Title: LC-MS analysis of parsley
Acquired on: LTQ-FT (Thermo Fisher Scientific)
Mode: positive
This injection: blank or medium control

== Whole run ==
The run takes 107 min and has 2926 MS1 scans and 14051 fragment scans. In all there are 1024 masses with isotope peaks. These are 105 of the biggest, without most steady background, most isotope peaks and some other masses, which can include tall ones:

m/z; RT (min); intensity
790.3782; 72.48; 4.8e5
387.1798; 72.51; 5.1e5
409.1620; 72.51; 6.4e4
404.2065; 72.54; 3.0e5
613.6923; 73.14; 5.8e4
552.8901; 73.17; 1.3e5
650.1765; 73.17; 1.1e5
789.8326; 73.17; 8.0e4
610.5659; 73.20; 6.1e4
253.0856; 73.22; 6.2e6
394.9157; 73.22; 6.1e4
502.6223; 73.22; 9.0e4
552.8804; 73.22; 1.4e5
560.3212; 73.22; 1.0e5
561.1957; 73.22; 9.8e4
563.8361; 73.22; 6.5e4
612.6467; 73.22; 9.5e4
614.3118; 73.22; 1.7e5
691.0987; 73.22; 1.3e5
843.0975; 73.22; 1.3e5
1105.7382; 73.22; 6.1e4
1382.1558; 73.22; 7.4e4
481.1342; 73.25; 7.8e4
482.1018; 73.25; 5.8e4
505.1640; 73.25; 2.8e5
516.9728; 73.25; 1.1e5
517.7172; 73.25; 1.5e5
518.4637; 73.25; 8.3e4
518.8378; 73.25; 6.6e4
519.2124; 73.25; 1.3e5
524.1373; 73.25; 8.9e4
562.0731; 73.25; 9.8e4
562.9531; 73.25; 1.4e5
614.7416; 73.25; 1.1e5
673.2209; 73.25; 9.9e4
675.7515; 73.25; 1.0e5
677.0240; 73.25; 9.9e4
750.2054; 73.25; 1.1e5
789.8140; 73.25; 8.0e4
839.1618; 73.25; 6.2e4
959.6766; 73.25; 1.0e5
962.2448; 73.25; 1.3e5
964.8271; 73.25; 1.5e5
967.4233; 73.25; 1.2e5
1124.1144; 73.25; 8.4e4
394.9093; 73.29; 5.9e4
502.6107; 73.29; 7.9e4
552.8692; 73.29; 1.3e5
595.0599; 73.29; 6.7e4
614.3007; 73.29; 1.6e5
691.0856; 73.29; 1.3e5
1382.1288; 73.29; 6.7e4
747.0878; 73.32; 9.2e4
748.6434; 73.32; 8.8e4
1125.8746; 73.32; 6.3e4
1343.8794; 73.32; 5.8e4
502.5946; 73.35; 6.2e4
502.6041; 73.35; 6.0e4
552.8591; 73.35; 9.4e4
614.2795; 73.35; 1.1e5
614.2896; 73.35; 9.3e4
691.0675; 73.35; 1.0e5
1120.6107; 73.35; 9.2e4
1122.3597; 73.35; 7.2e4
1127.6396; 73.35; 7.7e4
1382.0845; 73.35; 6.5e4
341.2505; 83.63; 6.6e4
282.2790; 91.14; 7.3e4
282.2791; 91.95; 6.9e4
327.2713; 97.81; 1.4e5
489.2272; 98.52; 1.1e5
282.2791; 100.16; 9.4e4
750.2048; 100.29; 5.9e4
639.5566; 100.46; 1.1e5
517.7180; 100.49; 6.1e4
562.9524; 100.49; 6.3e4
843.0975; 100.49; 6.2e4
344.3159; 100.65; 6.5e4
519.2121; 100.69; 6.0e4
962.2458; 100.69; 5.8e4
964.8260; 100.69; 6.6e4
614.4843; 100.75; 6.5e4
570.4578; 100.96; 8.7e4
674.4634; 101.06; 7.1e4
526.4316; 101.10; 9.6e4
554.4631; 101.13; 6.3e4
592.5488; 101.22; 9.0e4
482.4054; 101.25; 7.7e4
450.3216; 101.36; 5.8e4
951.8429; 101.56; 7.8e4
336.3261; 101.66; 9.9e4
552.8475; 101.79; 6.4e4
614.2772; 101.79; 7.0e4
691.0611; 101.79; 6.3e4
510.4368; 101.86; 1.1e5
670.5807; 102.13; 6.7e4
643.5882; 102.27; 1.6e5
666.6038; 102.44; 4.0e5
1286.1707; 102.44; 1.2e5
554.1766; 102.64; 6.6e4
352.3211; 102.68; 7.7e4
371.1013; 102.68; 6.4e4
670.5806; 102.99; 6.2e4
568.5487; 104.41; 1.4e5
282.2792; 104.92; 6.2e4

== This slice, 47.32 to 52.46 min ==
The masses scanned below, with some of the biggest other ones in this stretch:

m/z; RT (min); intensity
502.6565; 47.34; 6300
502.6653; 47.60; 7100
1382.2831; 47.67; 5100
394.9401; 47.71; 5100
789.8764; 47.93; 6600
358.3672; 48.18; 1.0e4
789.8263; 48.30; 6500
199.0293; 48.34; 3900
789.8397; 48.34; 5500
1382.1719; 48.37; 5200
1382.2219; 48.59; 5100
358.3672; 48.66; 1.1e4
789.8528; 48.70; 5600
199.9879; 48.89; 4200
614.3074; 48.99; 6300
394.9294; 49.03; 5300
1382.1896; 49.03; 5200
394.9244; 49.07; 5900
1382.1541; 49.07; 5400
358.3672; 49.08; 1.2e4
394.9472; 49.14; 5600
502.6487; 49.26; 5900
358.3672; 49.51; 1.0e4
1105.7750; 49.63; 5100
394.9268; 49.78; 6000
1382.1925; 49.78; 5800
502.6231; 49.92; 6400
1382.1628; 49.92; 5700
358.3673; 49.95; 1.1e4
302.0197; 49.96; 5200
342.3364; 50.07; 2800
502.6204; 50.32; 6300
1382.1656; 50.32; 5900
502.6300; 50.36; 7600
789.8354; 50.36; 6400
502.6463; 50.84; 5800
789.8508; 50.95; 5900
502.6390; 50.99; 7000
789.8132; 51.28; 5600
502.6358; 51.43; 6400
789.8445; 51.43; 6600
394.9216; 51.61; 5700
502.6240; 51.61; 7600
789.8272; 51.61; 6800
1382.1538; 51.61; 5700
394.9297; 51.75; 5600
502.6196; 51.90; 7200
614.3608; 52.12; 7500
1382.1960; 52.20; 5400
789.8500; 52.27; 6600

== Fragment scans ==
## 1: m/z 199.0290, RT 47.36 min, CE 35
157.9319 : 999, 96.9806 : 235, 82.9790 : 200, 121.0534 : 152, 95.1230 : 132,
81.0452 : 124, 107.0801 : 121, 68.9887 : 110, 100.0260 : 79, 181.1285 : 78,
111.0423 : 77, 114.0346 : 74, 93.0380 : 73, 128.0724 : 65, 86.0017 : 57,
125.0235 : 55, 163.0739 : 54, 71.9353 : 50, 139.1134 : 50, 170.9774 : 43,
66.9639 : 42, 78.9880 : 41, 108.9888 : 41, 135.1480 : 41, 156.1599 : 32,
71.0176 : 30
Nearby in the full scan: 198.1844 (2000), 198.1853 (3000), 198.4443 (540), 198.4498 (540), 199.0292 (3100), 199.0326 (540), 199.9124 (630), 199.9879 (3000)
Low-mass fragments fit 125.0235 C6H5O3+, 81.0452 C4H5N2+.

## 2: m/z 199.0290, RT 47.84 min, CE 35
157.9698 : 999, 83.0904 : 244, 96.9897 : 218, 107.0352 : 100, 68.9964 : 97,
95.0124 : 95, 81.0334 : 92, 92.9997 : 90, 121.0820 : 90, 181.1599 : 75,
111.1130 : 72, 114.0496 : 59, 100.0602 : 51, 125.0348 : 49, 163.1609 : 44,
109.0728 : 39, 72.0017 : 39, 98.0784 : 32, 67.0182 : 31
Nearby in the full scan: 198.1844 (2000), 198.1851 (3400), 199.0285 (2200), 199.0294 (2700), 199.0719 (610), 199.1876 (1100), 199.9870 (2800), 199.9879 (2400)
Low-mass fragments fit 107.0352 C4H3N4+. The spectrum may be mixed.

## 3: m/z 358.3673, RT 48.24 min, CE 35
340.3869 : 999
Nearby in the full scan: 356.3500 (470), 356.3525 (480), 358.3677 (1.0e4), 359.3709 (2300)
Ion formula probably C22H48NO2+. Much of the strong signal is not assigned to this ion.

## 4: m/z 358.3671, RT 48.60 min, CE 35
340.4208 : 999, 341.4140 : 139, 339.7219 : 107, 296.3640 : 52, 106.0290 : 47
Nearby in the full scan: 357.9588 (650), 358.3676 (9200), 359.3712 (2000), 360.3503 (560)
Ion formula probably C22H48NO2+. Much of the strong signal is not assigned to this ion.

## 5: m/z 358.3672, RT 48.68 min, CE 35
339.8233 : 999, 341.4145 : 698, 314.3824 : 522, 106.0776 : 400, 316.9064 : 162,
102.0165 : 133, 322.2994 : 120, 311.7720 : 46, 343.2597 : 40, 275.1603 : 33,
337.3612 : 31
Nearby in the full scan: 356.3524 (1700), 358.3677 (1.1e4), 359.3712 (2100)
Ion formula probably C22H48NO2+. Much of the strong signal is not assigned to this ion.

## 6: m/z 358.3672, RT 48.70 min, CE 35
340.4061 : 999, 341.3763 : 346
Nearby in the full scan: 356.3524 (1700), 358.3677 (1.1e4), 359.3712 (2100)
Ion formula probably C22H48NO2+. Much of the strong signal is not assigned to this ion.

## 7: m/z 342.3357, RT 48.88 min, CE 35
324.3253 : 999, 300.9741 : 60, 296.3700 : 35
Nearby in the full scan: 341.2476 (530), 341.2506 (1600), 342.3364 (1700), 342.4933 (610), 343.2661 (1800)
The ion is C21H44NO2+. Estimated probability 0.95.

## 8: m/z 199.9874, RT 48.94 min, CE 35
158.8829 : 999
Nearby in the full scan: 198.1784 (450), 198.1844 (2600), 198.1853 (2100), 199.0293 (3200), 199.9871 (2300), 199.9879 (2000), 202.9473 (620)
Reads as inorganic or metal-containing ion. Estimated probability 0.65.

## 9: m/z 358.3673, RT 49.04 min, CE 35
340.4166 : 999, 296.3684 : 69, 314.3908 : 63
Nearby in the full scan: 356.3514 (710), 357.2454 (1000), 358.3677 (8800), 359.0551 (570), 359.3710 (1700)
Ion formula probably C22H48NO2+. Much of the strong signal is not assigned to this ion.

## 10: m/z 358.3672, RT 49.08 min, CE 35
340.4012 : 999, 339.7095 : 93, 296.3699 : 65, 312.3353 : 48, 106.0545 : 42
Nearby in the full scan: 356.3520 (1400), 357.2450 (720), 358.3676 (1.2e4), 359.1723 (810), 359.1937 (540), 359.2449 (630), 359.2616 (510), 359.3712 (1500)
Ion formula probably C22H48NO2+. Much of the strong signal is not assigned to this ion.

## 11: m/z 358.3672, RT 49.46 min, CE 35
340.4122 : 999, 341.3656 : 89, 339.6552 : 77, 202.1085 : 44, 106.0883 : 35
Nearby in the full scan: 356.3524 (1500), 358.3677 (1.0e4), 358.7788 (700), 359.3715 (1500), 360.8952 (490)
Ion formula probably C22H48NO2+. Much of the strong signal is not assigned to this ion.

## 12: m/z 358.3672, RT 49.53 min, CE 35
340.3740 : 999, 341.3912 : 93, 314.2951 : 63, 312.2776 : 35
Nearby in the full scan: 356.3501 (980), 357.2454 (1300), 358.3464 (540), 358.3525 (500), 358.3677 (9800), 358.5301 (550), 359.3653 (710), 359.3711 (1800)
Ion formula probably C22H48NO2+. Much of the strong signal is not assigned to this ion.

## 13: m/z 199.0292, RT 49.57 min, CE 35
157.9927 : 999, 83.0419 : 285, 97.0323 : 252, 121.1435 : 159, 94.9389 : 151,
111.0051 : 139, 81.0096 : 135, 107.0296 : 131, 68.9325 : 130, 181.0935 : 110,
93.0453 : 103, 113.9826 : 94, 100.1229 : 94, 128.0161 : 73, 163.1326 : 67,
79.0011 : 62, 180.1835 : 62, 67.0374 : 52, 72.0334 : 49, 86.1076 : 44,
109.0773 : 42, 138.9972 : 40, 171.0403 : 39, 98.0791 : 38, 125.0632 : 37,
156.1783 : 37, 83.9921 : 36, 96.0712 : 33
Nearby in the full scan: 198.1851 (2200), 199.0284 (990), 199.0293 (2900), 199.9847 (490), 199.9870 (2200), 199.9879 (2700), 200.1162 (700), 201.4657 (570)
Low-mass fragments fit 93.0453 C5H5N2+.

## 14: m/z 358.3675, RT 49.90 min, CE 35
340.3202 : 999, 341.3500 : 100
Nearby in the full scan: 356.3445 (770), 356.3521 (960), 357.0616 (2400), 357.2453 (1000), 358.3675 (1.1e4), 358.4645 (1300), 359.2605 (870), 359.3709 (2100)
Ion formula probably C22H48NO2+. Much of the strong signal is not assigned to this ion.

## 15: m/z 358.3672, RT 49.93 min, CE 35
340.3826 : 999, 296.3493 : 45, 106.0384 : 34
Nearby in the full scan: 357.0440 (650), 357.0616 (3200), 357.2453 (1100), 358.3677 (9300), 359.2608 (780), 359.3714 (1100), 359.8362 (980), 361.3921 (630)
Ion formula probably C22H48NO2+. Much of the strong signal is not assigned to this ion.

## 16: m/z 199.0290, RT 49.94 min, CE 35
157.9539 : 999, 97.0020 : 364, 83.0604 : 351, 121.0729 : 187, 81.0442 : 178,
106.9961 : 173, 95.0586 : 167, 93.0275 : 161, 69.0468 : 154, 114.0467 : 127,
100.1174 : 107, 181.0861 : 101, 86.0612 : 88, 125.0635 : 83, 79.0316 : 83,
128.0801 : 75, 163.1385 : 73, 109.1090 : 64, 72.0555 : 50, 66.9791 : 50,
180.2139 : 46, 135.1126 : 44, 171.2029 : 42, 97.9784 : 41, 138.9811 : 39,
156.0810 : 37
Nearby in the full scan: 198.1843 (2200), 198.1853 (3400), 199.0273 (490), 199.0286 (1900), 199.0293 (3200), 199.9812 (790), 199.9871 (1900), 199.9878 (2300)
Low-mass fragments fit 83.0604 C4H7N2+, 81.0442 C4H5N2+, 72.0555 C2H6N3+.

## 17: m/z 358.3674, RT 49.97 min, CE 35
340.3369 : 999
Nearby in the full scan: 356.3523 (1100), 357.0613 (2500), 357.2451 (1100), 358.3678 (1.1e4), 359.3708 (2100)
Ion formula probably C22H48NO2+.

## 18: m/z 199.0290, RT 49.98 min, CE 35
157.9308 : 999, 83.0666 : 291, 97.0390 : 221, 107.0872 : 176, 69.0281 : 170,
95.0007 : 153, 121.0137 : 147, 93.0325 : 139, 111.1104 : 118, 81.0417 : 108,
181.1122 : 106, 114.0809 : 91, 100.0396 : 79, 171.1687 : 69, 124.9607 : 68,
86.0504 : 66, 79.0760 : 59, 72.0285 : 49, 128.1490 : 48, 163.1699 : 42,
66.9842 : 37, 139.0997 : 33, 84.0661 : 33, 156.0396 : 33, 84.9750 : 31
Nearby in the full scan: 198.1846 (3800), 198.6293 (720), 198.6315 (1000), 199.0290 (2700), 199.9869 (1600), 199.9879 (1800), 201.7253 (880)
Low-mass fragments fit 97.0390 C4H5N2O+.

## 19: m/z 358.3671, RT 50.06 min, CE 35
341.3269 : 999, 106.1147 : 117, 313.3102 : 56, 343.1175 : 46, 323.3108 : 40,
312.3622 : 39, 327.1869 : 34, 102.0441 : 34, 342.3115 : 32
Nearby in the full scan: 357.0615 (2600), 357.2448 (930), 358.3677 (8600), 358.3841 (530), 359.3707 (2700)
Ion formula probably C22H48NO2+. A better scan would help confirm this.

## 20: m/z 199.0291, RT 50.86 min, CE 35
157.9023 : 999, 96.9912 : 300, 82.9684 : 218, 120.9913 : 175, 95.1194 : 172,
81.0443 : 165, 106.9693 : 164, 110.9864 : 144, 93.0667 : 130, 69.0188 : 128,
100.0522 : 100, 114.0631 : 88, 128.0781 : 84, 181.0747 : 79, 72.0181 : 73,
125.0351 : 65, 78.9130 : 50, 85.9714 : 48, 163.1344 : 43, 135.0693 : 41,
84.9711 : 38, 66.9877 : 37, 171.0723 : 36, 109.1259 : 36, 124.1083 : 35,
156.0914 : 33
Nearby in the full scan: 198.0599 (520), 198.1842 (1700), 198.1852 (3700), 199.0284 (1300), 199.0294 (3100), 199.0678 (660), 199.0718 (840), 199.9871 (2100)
Low-mass fragments fit 125.0351 C5H5N2O2+, 81.0443 C4H5N2+.

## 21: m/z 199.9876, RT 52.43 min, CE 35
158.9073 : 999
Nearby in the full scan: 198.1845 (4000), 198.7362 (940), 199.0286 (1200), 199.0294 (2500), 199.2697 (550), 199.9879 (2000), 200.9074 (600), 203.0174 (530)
Reads as inorganic or metal-containing ion. Estimated probability 0.65.

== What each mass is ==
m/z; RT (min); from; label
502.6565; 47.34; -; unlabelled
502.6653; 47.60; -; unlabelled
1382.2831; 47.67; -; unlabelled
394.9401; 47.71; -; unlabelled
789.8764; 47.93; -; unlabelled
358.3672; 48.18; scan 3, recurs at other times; tentatively C22H48NO2+ (the spectrum may be mixed) (perhaps background, or a peak's tail)
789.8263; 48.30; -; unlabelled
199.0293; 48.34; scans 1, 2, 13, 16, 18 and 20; unlabelled
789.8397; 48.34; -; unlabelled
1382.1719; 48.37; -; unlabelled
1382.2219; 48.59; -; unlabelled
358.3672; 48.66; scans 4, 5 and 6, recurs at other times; tentatively C22H48NO2+ (the spectrum may be mixed) (perhaps background, or a peak's tail)
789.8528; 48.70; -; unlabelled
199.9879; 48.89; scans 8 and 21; probably an inorganic or metal-containing ion
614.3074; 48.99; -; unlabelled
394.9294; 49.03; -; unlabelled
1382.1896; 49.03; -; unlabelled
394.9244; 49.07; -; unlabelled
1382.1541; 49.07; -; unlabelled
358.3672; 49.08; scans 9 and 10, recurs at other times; tentatively C22H48NO2+ (the spectrum may be mixed) (perhaps background, or a peak's tail)
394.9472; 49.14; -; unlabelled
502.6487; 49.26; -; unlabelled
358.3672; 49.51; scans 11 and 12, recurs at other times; tentatively C22H48NO2+ (the spectrum may be mixed) (perhaps background, or a peak's tail)
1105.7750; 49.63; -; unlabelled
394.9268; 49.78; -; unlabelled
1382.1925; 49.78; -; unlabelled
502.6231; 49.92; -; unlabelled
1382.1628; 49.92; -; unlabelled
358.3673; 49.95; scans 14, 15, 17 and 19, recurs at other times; tentatively C22H48NO2+ (the spectrum may be mixed) (perhaps background, or a peak's tail)
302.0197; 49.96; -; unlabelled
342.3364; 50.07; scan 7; C21H44NO2+
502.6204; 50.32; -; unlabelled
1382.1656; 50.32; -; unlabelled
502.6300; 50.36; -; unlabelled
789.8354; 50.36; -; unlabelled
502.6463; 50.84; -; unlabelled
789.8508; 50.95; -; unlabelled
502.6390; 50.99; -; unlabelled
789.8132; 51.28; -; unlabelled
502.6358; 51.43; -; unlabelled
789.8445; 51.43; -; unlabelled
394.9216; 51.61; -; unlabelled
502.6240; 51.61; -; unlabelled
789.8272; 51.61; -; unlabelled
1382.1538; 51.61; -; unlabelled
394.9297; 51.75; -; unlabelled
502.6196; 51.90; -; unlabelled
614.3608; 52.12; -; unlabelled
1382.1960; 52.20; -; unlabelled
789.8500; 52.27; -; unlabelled